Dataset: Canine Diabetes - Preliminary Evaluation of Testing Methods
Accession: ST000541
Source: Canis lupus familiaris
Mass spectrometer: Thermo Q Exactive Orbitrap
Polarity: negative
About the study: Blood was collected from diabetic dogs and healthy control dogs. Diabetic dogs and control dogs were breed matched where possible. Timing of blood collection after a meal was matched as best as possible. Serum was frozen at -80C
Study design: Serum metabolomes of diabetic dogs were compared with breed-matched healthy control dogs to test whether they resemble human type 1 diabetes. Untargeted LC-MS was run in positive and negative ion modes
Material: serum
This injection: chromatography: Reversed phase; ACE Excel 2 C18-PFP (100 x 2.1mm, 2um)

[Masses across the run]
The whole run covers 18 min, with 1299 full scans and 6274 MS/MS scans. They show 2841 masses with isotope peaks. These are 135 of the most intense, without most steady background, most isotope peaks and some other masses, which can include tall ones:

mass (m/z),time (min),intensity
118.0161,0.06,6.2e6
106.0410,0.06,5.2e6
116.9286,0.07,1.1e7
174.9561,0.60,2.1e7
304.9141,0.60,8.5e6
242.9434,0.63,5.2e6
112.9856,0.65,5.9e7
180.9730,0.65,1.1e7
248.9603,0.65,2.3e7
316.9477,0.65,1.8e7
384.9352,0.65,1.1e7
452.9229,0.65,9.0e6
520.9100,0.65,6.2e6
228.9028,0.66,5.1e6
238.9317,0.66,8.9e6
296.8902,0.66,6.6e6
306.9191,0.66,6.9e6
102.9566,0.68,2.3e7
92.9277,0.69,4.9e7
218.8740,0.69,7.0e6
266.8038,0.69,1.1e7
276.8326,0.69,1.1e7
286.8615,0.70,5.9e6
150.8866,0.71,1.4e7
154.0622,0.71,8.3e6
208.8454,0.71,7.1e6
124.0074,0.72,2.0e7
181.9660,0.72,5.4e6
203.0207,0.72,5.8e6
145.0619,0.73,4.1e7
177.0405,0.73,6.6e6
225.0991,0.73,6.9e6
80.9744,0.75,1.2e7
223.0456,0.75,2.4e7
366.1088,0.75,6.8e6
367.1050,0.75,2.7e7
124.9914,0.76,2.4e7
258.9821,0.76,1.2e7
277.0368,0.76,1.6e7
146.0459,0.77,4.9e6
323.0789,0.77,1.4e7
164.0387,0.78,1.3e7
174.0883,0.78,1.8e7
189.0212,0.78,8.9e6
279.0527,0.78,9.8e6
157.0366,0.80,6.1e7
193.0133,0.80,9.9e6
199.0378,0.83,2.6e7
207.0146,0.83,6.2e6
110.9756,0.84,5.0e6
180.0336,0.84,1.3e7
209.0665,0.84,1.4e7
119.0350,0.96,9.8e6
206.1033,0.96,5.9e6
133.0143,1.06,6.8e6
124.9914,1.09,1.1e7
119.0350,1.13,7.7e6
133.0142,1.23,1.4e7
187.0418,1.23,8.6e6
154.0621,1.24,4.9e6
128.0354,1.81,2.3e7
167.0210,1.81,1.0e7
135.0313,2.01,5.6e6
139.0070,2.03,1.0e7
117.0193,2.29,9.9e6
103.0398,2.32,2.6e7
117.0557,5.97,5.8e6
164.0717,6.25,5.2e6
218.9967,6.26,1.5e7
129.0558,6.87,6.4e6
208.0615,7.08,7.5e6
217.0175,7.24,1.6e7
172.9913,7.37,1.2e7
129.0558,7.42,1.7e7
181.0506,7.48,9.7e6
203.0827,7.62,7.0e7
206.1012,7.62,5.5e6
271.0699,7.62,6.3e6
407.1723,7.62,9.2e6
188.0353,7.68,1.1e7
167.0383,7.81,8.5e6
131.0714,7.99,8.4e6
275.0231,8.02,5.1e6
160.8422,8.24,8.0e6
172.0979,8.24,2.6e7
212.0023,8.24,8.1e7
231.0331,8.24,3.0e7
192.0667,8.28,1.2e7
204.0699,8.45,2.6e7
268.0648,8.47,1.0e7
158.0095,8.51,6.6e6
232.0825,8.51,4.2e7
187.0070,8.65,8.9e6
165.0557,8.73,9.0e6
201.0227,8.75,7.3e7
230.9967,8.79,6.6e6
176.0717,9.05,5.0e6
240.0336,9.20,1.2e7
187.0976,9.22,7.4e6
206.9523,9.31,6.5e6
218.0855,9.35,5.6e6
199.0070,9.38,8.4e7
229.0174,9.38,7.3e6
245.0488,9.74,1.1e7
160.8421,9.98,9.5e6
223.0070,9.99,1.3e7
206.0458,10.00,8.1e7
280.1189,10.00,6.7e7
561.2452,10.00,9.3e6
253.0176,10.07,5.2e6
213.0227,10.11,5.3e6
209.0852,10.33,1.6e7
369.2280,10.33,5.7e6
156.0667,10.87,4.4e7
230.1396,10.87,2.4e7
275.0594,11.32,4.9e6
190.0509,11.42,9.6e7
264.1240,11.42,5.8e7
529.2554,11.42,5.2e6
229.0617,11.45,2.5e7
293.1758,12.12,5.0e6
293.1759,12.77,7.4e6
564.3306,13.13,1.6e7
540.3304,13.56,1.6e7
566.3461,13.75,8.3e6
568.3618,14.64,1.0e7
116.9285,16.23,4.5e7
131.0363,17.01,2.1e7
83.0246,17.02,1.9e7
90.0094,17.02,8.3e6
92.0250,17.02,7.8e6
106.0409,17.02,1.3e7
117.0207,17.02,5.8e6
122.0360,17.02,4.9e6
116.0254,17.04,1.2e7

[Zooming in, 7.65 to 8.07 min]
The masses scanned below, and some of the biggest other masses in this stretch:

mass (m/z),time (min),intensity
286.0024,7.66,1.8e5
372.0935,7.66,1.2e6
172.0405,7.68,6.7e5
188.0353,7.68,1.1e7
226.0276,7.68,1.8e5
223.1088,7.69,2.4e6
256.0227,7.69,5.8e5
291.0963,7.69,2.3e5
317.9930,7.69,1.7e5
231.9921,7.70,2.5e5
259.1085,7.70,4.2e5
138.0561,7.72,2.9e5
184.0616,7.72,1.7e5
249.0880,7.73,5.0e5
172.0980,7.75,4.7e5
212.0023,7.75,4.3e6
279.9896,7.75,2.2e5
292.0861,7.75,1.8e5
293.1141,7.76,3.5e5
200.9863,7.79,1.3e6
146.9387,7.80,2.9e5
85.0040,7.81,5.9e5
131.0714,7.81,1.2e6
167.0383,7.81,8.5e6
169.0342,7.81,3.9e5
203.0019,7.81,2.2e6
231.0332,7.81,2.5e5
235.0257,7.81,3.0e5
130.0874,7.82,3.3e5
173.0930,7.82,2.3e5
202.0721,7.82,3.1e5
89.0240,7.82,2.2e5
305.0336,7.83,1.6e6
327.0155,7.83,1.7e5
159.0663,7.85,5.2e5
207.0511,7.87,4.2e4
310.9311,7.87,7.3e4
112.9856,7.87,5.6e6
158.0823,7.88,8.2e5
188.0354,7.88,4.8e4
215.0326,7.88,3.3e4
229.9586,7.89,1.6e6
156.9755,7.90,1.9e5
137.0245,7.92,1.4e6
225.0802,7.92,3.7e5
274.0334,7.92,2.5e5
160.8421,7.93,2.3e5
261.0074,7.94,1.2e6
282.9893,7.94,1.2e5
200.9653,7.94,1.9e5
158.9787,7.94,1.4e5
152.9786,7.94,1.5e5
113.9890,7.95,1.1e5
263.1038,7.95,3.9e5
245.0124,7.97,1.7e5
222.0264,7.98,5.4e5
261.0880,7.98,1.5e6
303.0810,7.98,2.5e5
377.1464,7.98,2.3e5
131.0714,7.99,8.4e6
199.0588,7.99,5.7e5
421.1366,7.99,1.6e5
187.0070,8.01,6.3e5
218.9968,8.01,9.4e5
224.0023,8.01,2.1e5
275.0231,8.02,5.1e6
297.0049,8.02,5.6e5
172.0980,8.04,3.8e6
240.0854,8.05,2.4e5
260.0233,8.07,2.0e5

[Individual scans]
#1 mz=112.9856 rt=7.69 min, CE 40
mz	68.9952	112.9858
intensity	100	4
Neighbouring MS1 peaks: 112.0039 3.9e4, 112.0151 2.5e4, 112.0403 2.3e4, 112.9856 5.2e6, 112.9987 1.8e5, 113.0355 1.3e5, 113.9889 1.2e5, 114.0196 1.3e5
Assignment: [M-H]- of C2HF3O2, probably Trifluoroacetic acid, O=C(O)C(F)(F)F. Estimated probability 0.81. Likely class: Carboxylic acids and derivatives.
Chance of each structure for C2HF3O2 [M-H]-:
  0.81 Trifluoroacetic acid, O=C(O)C(F)(F)F
  0.19 not listed
Annotated peaks:
  112.9858 = C2F3O2- precursor
  68.9952 = CF3- (loss of CO2)

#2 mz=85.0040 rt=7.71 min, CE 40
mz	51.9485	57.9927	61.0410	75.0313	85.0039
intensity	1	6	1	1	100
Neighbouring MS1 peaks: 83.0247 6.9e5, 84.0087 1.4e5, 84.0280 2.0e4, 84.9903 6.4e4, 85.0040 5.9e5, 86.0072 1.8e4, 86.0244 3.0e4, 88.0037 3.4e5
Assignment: Ion C2HN2O2-, likely [M-H]- of C2H2N2O2; structure open. This scan alone may not settle the call. Estimated probability 0.88.
Annotated peaks:
  85.0039 = C2HN2O2- precursor
  57.9927 = CNO2- (loss of HCN)

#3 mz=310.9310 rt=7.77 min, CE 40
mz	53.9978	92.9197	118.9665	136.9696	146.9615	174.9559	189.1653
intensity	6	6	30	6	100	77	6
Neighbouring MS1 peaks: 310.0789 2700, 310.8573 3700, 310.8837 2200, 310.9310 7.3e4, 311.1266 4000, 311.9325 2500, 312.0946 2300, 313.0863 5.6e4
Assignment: Reads as inorganic or metal-containing ion. Estimated probability 0.80.

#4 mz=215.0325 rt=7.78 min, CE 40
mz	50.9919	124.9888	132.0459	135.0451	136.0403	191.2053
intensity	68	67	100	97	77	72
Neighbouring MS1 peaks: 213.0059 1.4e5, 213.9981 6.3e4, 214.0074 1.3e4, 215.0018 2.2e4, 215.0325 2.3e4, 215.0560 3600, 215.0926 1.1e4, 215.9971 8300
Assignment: Tentative composition C5H12O7P-. Some main peaks are unassigned, so the spectrum may be mixed. The spectrum may be mixed.

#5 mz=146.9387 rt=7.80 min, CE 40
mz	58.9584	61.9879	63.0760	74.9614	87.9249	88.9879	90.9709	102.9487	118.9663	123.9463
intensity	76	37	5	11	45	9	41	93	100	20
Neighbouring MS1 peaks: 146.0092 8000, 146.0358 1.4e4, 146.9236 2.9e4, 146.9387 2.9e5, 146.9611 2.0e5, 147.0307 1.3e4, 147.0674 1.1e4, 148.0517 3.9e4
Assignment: Reads as inorganic or metal-containing ion. Estimated probability 0.80. The spectrum may be mixed.

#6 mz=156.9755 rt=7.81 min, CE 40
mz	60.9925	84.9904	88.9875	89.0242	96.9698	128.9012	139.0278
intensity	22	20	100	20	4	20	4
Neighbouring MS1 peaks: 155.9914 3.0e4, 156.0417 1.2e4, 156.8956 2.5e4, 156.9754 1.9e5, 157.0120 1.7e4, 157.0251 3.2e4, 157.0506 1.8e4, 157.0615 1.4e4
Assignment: Probably not a sample metabolite as such: magnesium adduct ion, MgC5H2O3Na-. Estimated probability 0.51.

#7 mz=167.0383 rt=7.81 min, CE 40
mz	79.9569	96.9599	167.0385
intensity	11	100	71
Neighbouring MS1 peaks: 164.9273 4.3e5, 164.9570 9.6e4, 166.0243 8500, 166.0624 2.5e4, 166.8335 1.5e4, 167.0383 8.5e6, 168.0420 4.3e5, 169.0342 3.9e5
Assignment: Ion C5H11O4S-, likely [M-H]- of C5H12O4S; structure open. Estimated probability 1.00. Likely class: Organic sulfuric acids and derivatives.
Chance of each structure for C5H12O4S [M-H]-:
  0.13 1-pentanol sulfate, CCCCCOS(=O)(=O)O
  0.87 not listed
Annotated peaks:
  167.0385 = C5H11O4S- precursor
  96.9599 = HO4S- (loss of C5H10)

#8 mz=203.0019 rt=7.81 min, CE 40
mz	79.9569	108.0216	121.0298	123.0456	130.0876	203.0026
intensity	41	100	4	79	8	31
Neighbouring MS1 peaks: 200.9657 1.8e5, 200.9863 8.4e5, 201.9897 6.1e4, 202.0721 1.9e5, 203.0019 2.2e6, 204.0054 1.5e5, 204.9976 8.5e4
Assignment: Ion C7H7O5S-, likely [M-H]- of C7H8O5S; structure open. Estimated probability 0.92. Likely class: Organic sulfuric acids and derivatives.
Chance of each structure for C7H8O5S [M-H]-:
  0.26 2-Methoxyphenol sulfate, COc1ccccc1OS(=O)(=O)O
  0.07 3-Methoxyphenol sulfate, COc1cccc(OS(=O)(=O)O)c1
  0.67 not listed
Annotated peaks:
  203.0026 = C7H7O5S- precursor
  123.0456 = C7H7O2- (loss of SO3)
  108.0216 = C6H4O2-•

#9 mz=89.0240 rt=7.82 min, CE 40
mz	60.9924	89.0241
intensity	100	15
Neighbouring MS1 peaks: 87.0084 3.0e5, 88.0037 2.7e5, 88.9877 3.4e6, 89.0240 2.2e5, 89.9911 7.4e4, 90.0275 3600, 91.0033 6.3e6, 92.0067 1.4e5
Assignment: [M-H]- of C3H6O3; a weak lead is Dihydroxyacetone, O=C(CO)CO or something close to it. This scan alone may not settle the call. Estimated probability 0.67. The spectrum may be mixed.
Chance of each structure for C3H6O3 [M-H]-:
  0.48 Dihydroxyacetone, O=C(CO)CO
  0.13 Lactic acid, CC(O)C(=O)O
  0.06 3-hydroxypropionic acid, O=C(O)CCO
  0.33 not listed
Annotated peaks:
  89.0241 = C3H5O3- precursor
  60.9924 = CHO3- (loss of C2H4)

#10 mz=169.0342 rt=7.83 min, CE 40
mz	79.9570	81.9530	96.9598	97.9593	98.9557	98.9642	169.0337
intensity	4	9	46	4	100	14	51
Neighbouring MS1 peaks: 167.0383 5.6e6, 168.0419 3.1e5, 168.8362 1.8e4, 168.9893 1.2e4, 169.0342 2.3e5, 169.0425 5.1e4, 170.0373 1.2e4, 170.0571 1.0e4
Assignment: Reads as inorganic or metal-containing ion. Estimated probability 0.65.

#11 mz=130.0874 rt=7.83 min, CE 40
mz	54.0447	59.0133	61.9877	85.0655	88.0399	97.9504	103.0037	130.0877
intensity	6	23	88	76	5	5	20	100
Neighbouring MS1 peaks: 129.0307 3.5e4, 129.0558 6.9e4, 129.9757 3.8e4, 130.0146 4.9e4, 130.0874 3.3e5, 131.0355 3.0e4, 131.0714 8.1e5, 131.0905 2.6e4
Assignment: Ion formula C6H12NO2-; adduct and structure open.

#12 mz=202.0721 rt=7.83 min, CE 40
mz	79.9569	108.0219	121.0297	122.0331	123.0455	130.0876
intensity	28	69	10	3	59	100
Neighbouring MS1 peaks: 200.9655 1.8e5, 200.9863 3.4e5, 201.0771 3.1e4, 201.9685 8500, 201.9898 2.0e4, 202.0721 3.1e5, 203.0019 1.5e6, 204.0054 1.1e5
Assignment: Ion C8H12NO5-, likely [M-H]- of C8H13NO5; structure open. Estimated probability 0.79.
Annotated peaks:
  130.0876 = C6H12NO2- (loss of C2O3)
  123.0455 = C7H7O2- (loss of CH5NO3)
  121.0297 = C7H5O2-
  108.0219 = C6H4O2-•

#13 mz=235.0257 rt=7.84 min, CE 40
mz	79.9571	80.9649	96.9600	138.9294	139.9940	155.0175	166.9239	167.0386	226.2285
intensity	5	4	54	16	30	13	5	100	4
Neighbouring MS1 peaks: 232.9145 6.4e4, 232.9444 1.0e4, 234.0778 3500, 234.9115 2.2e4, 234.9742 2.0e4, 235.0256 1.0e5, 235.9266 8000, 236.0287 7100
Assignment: Elutes with scan 7, and together they fit one molecule, C5H12O4S, as [M-H]- there and [M-H+HCOONa]- here. The ion is then C6H12NaO6S-.
Annotated peaks:
  167.0386 = C5H11O4S- (loss of CHNaO2)
  139.9940 = C6H4O2S-•
  96.9600 = HO4S-
  80.9649 = HO3S-

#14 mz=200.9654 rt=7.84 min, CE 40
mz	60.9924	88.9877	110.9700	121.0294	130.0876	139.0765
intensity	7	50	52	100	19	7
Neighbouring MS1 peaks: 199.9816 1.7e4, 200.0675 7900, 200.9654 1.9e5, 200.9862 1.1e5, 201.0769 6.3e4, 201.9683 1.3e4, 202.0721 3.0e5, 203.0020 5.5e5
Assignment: Reads as inorganic or metal-containing ion. This scan alone may not settle the call. Estimated probability 0.78.

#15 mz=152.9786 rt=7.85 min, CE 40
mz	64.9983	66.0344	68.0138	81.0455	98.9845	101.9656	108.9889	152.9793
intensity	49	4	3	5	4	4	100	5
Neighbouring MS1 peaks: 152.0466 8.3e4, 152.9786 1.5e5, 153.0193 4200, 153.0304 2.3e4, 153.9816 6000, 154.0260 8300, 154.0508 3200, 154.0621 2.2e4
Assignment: Reads as inorganic or metal-containing ion. This scan alone may not settle the call. Estimated probability 0.76.

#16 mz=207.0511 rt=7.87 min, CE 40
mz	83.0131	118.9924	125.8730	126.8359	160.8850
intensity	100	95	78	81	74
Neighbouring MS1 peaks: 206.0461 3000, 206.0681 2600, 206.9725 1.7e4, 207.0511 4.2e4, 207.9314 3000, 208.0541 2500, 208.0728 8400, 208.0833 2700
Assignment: Ion formula C7H11O7-; adduct and structure open. Some main peaks are unassigned, so the spectrum may be mixed.

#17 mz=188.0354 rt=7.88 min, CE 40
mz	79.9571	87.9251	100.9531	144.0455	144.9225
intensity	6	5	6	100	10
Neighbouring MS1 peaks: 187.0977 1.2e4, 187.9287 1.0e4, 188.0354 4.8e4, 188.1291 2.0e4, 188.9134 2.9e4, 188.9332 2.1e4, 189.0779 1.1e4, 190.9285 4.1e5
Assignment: Ion C10H6NO3-, likely [M-H]- of C10H7NO3; structure open. Estimated probability 0.98.
Chance of each structure for C10H7NO3 [M-H]-:
  0.17 Kynurenic acid, O=C(O)c1cc(=O)c2ccccc2[nH]1
  0.06 alpha-cyano-4-hydroxycinnamic acid, N#CC(=Cc1ccc(O)cc1)C(=O)O
  0.03 2-cyano-3-(3-hydroxyphenyl)-2-propenoic acid, N#CC(=Cc1cccc(O)c1)C(=O)O
  0.74 not listed
Annotated peaks:
  144.0455 = C9H6NO- (loss of CO2)

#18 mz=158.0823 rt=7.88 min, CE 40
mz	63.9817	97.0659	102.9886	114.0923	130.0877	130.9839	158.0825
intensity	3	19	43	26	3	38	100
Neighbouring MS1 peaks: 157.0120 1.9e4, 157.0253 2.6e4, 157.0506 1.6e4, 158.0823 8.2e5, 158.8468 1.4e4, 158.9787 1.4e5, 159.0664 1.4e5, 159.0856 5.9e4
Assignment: Ion C7H12NO3-, likely [M-H]- of C7H13NO3; structure open.

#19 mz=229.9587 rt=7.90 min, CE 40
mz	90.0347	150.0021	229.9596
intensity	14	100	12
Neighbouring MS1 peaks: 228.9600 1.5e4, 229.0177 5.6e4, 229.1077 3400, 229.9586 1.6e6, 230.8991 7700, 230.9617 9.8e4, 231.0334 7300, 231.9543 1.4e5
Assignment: Ion C7H4NO4S2-, likely [M-H]- of C7H5NO4S2; structure open. Estimated probability 0.90.
Annotated peaks:
  229.9596 = C7H4NO4S2- precursor
  150.0021 = C7H4NOS- (loss of SO3)
  90.0347 = C6H4N-

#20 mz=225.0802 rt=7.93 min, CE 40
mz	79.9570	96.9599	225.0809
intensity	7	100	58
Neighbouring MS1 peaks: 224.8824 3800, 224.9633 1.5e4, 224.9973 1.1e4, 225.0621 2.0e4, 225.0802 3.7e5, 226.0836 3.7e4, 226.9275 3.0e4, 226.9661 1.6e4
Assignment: Ion C8H17O5S-, likely [M-H]- of C8H18O5S; structure open. Estimated probability 0.82. Likely class: Organic sulfuric acids and derivatives.
Chance of each structure for C8H18O5S [M-H]-:
  0.08 [(3R,6R)-6-hydroxyoctan-3-yl] hydrogen sulfate, CCC(O)CCC(CC)OS(=O)(=O)O
  0.08 5-hydroxyoctan-3-yl hydrogen sulfate, CCCC(O)CC(CC)OS(=O)(=O)O
  0.05 (2-ethyl-3-hydroxyhexyl) hydrogen sulfate, CCCC(O)C(CC)COS(=O)(=O)O
  0.05 (6-hydroxy-2-methylheptan-3-yl) hydrogen sulfate, CC(O)CCC(OS(=O)(=O)O)C(C)C
  0.74 not listed
Annotated peaks:
  225.0809 = C8H17O5S- precursor
  96.9599 = HO4S-

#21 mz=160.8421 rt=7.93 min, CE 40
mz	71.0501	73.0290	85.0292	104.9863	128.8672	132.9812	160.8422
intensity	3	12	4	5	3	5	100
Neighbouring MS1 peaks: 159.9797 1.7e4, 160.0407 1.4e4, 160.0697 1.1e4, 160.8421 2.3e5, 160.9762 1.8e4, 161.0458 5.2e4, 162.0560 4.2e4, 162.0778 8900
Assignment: Reads as inorganic or metal-containing ion. Estimated probability 0.80.

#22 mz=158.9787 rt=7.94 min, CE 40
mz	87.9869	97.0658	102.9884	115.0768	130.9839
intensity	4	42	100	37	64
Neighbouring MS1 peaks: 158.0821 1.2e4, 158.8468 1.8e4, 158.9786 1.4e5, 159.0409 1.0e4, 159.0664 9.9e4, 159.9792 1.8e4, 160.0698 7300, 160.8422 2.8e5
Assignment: Probably not a sample metabolite as such: magnesium adduct ion, MgC3H3O6-. Estimated probability 0.86.

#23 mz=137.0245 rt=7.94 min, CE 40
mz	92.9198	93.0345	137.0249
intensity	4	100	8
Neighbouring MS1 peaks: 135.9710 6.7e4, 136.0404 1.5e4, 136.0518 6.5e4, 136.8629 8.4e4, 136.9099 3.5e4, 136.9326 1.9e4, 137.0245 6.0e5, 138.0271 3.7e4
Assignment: Ion C7H5O3-, likely [M-H]- of C7H6O3; structure open. Estimated probability 0.99.
Chance of each structure for C7H6O3 [M-H]-:
  0.19 Salicylic acid, O=C(O)c1ccccc1O
  0.19 4-Hydroxybenzoic acid, O=C(O)c1ccc(O)cc1
  0.05 3-hydroxybenzoic acid, O=C(O)c1cccc(O)c1
  0.57 not listed
Annotated peaks:
  137.0249 = C7H5O3- precursor
  93.0345 = C6H5O- (loss of CO2)

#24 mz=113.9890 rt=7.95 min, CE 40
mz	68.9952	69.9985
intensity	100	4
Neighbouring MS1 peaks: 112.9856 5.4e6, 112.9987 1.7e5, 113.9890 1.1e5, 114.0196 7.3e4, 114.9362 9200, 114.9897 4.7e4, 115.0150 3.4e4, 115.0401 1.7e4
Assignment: [M-H]- of C2HF3O2, probably Trifluoroacetic acid, O=C(O)C(F)(F)F. The selected precursor is its M+1 isotope peak. Estimated probability 0.77.

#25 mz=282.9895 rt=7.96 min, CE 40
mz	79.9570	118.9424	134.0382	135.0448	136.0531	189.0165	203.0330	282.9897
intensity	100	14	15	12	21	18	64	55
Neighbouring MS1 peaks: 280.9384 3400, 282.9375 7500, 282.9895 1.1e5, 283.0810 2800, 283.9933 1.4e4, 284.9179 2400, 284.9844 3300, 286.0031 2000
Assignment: Tentative composition C9H8NaO7S-. Another ion of the same compound would help confirm this. Estimated probability 0.78.
Annotated peaks:
  282.9897 = C9H8NaO7S- precursor
  203.0330 = C9H8NaO4- (loss of SO3)
  189.0165 = C8H6NaO4- (loss of CH2O3S)
  136.0531 = C8H8O2-•
  135.0448 = C8H7O2-
  134.0382 = C8H6O2-•

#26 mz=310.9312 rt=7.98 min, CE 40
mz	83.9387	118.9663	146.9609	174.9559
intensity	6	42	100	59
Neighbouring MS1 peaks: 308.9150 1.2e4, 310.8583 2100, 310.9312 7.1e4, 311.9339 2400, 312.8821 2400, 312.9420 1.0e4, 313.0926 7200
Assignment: Reads as inorganic or metal-containing ion. This scan alone may not settle the call. Estimated probability 0.78.

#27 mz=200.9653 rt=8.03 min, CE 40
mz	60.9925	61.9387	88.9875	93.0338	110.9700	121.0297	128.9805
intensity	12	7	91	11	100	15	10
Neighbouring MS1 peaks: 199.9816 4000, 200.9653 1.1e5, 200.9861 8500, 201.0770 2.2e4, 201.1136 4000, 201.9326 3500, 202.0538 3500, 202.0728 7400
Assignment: Reads as inorganic or metal-containing ion. Estimated probability 0.80.

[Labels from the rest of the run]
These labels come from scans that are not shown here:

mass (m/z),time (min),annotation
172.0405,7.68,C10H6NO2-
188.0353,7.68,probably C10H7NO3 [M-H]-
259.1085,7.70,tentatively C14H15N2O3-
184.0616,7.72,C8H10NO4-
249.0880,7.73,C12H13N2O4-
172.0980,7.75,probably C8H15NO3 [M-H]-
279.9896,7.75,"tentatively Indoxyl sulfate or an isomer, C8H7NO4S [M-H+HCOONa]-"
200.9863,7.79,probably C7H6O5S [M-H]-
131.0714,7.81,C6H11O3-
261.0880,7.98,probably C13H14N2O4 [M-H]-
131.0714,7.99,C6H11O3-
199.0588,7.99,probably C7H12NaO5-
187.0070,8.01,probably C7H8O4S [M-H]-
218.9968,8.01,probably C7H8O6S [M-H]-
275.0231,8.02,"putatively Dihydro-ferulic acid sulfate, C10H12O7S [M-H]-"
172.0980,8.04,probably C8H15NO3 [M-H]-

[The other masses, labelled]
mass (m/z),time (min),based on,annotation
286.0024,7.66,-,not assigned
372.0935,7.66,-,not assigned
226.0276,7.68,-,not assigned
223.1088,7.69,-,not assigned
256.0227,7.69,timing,probably [M-H+HCOONa]- of the molecule that gives 188.0353 (C10H7NO3)
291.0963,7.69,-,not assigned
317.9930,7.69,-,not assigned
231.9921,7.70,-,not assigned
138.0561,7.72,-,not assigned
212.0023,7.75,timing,probably [M-H]- of the molecule that gives 279.9896 (tentatively Indoxyl sulfate or an isomer)
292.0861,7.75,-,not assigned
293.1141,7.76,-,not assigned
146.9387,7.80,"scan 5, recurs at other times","probably an inorganic or metal-containing ion (perhaps background, or a peak's tail)"
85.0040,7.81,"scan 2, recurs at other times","probably C2H2N2O2 [M-H]- (perhaps background, or a peak's tail)"
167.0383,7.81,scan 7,probably C5H12O4S [M-H]-
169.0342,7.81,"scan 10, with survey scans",probably an isotope peak of 167.0383
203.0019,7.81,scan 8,probably C7H8O5S [M-H]-
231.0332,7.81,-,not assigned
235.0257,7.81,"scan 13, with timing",probably [M-H+HCOONa]- of the molecule that gives 167.0383 (C5H12O4S)
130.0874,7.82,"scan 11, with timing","C6H12NO2-, probably an in-source fragment of the molecule that gives 202.0721 (C8H13NO5)"
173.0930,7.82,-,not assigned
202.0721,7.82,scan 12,probably C8H13NO5 [M-H]-
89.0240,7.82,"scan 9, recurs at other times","tentatively Dihydroxyacetone or an isomer, C3H6O3 [M-H]- (the spectrum may be mixed) (perhaps background, or a peak's tail)"
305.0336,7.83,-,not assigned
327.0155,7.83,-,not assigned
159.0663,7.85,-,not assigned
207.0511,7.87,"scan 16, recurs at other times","probably C7H11O7- (the spectrum may be mixed) (perhaps background, or a peak's tail)"
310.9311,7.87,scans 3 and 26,probably an inorganic or metal-containing ion
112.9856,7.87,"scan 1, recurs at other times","likely Trifluoroacetic acid, C2HF3O2 [M-H]-, usually a lab contaminant (perhaps background, or a peak's tail)"
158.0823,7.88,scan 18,probably C7H13NO3 [M-H]-
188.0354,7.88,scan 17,probably C10H7NO3 [M-H]-
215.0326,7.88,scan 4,tentatively C5H12O7P- (the spectrum may be mixed)
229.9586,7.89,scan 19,probably C7H5NO4S2 [M-H]-
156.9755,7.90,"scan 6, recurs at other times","probably a magnesium adduct ion (perhaps background, or a peak's tail)"
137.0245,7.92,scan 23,probably C7H6O3 [M-H]-
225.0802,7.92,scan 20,probably C8H18O5S [M-H]-
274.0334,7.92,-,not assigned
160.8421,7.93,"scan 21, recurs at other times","probably an inorganic or metal-containing ion (perhaps background, or a peak's tail)"
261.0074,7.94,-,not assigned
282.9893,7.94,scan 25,tentatively C9H8NaO7S-
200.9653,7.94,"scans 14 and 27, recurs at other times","probably an inorganic or metal-containing ion (perhaps background, or a peak's tail)"
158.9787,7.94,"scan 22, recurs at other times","probably a magnesium adduct ion (perhaps background, or a peak's tail)"
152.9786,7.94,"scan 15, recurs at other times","probably an inorganic or metal-containing ion (perhaps background, or a peak's tail)"
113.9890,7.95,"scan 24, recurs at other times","perhaps an isotope peak of C2F3O2- (perhaps background, or a peak's tail)"
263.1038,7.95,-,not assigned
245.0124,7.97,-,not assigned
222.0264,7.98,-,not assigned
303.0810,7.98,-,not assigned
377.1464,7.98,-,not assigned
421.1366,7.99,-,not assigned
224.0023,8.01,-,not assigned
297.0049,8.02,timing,probably [M+Na-2H]- of the molecule that gives 275.0231 (putatively Dihydro-ferulic acid sulfate)
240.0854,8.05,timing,probably [M-H+HCOONa]- of the molecule that gives 172.0980 (C8H15NO3)
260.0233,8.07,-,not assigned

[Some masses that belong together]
- At 7.68 min, 2 masses probably come from one molecule, C10H7NO3: 188.0353 [M-H]- and 256.0227 [M-H+HCOONa]-.
- At 7.75 min, 2 masses probably come from one molecule, tentatively Indoxyl sulfate or an isomer (C8H7NO4S): 279.9896 [M-H+HCOONa]- and 212.0023 [M-H]-.
- At 7.81 min, 2 masses probably come from one molecule, C5H12O4S: 167.0383 [M-H]- and 235.0257 [M-H+HCOONa]-.
- At 7.82 min, 2 masses probably come from one molecule, C8H13NO5: 202.0721 [M-H]- and 130.0874 fragment.
- At 8.02 min, 2 masses probably come from one molecule, putatively Dihydro-ferulic acid sulfate (C10H12O7S): 275.0231 [M-H]- and 297.0049 [M+Na-2H]-.
- At 8.04 min, 2 masses probably come from one molecule, C8H15NO3: 172.0980 [M-H]- and 240.0854 [M-H+HCOONa]-.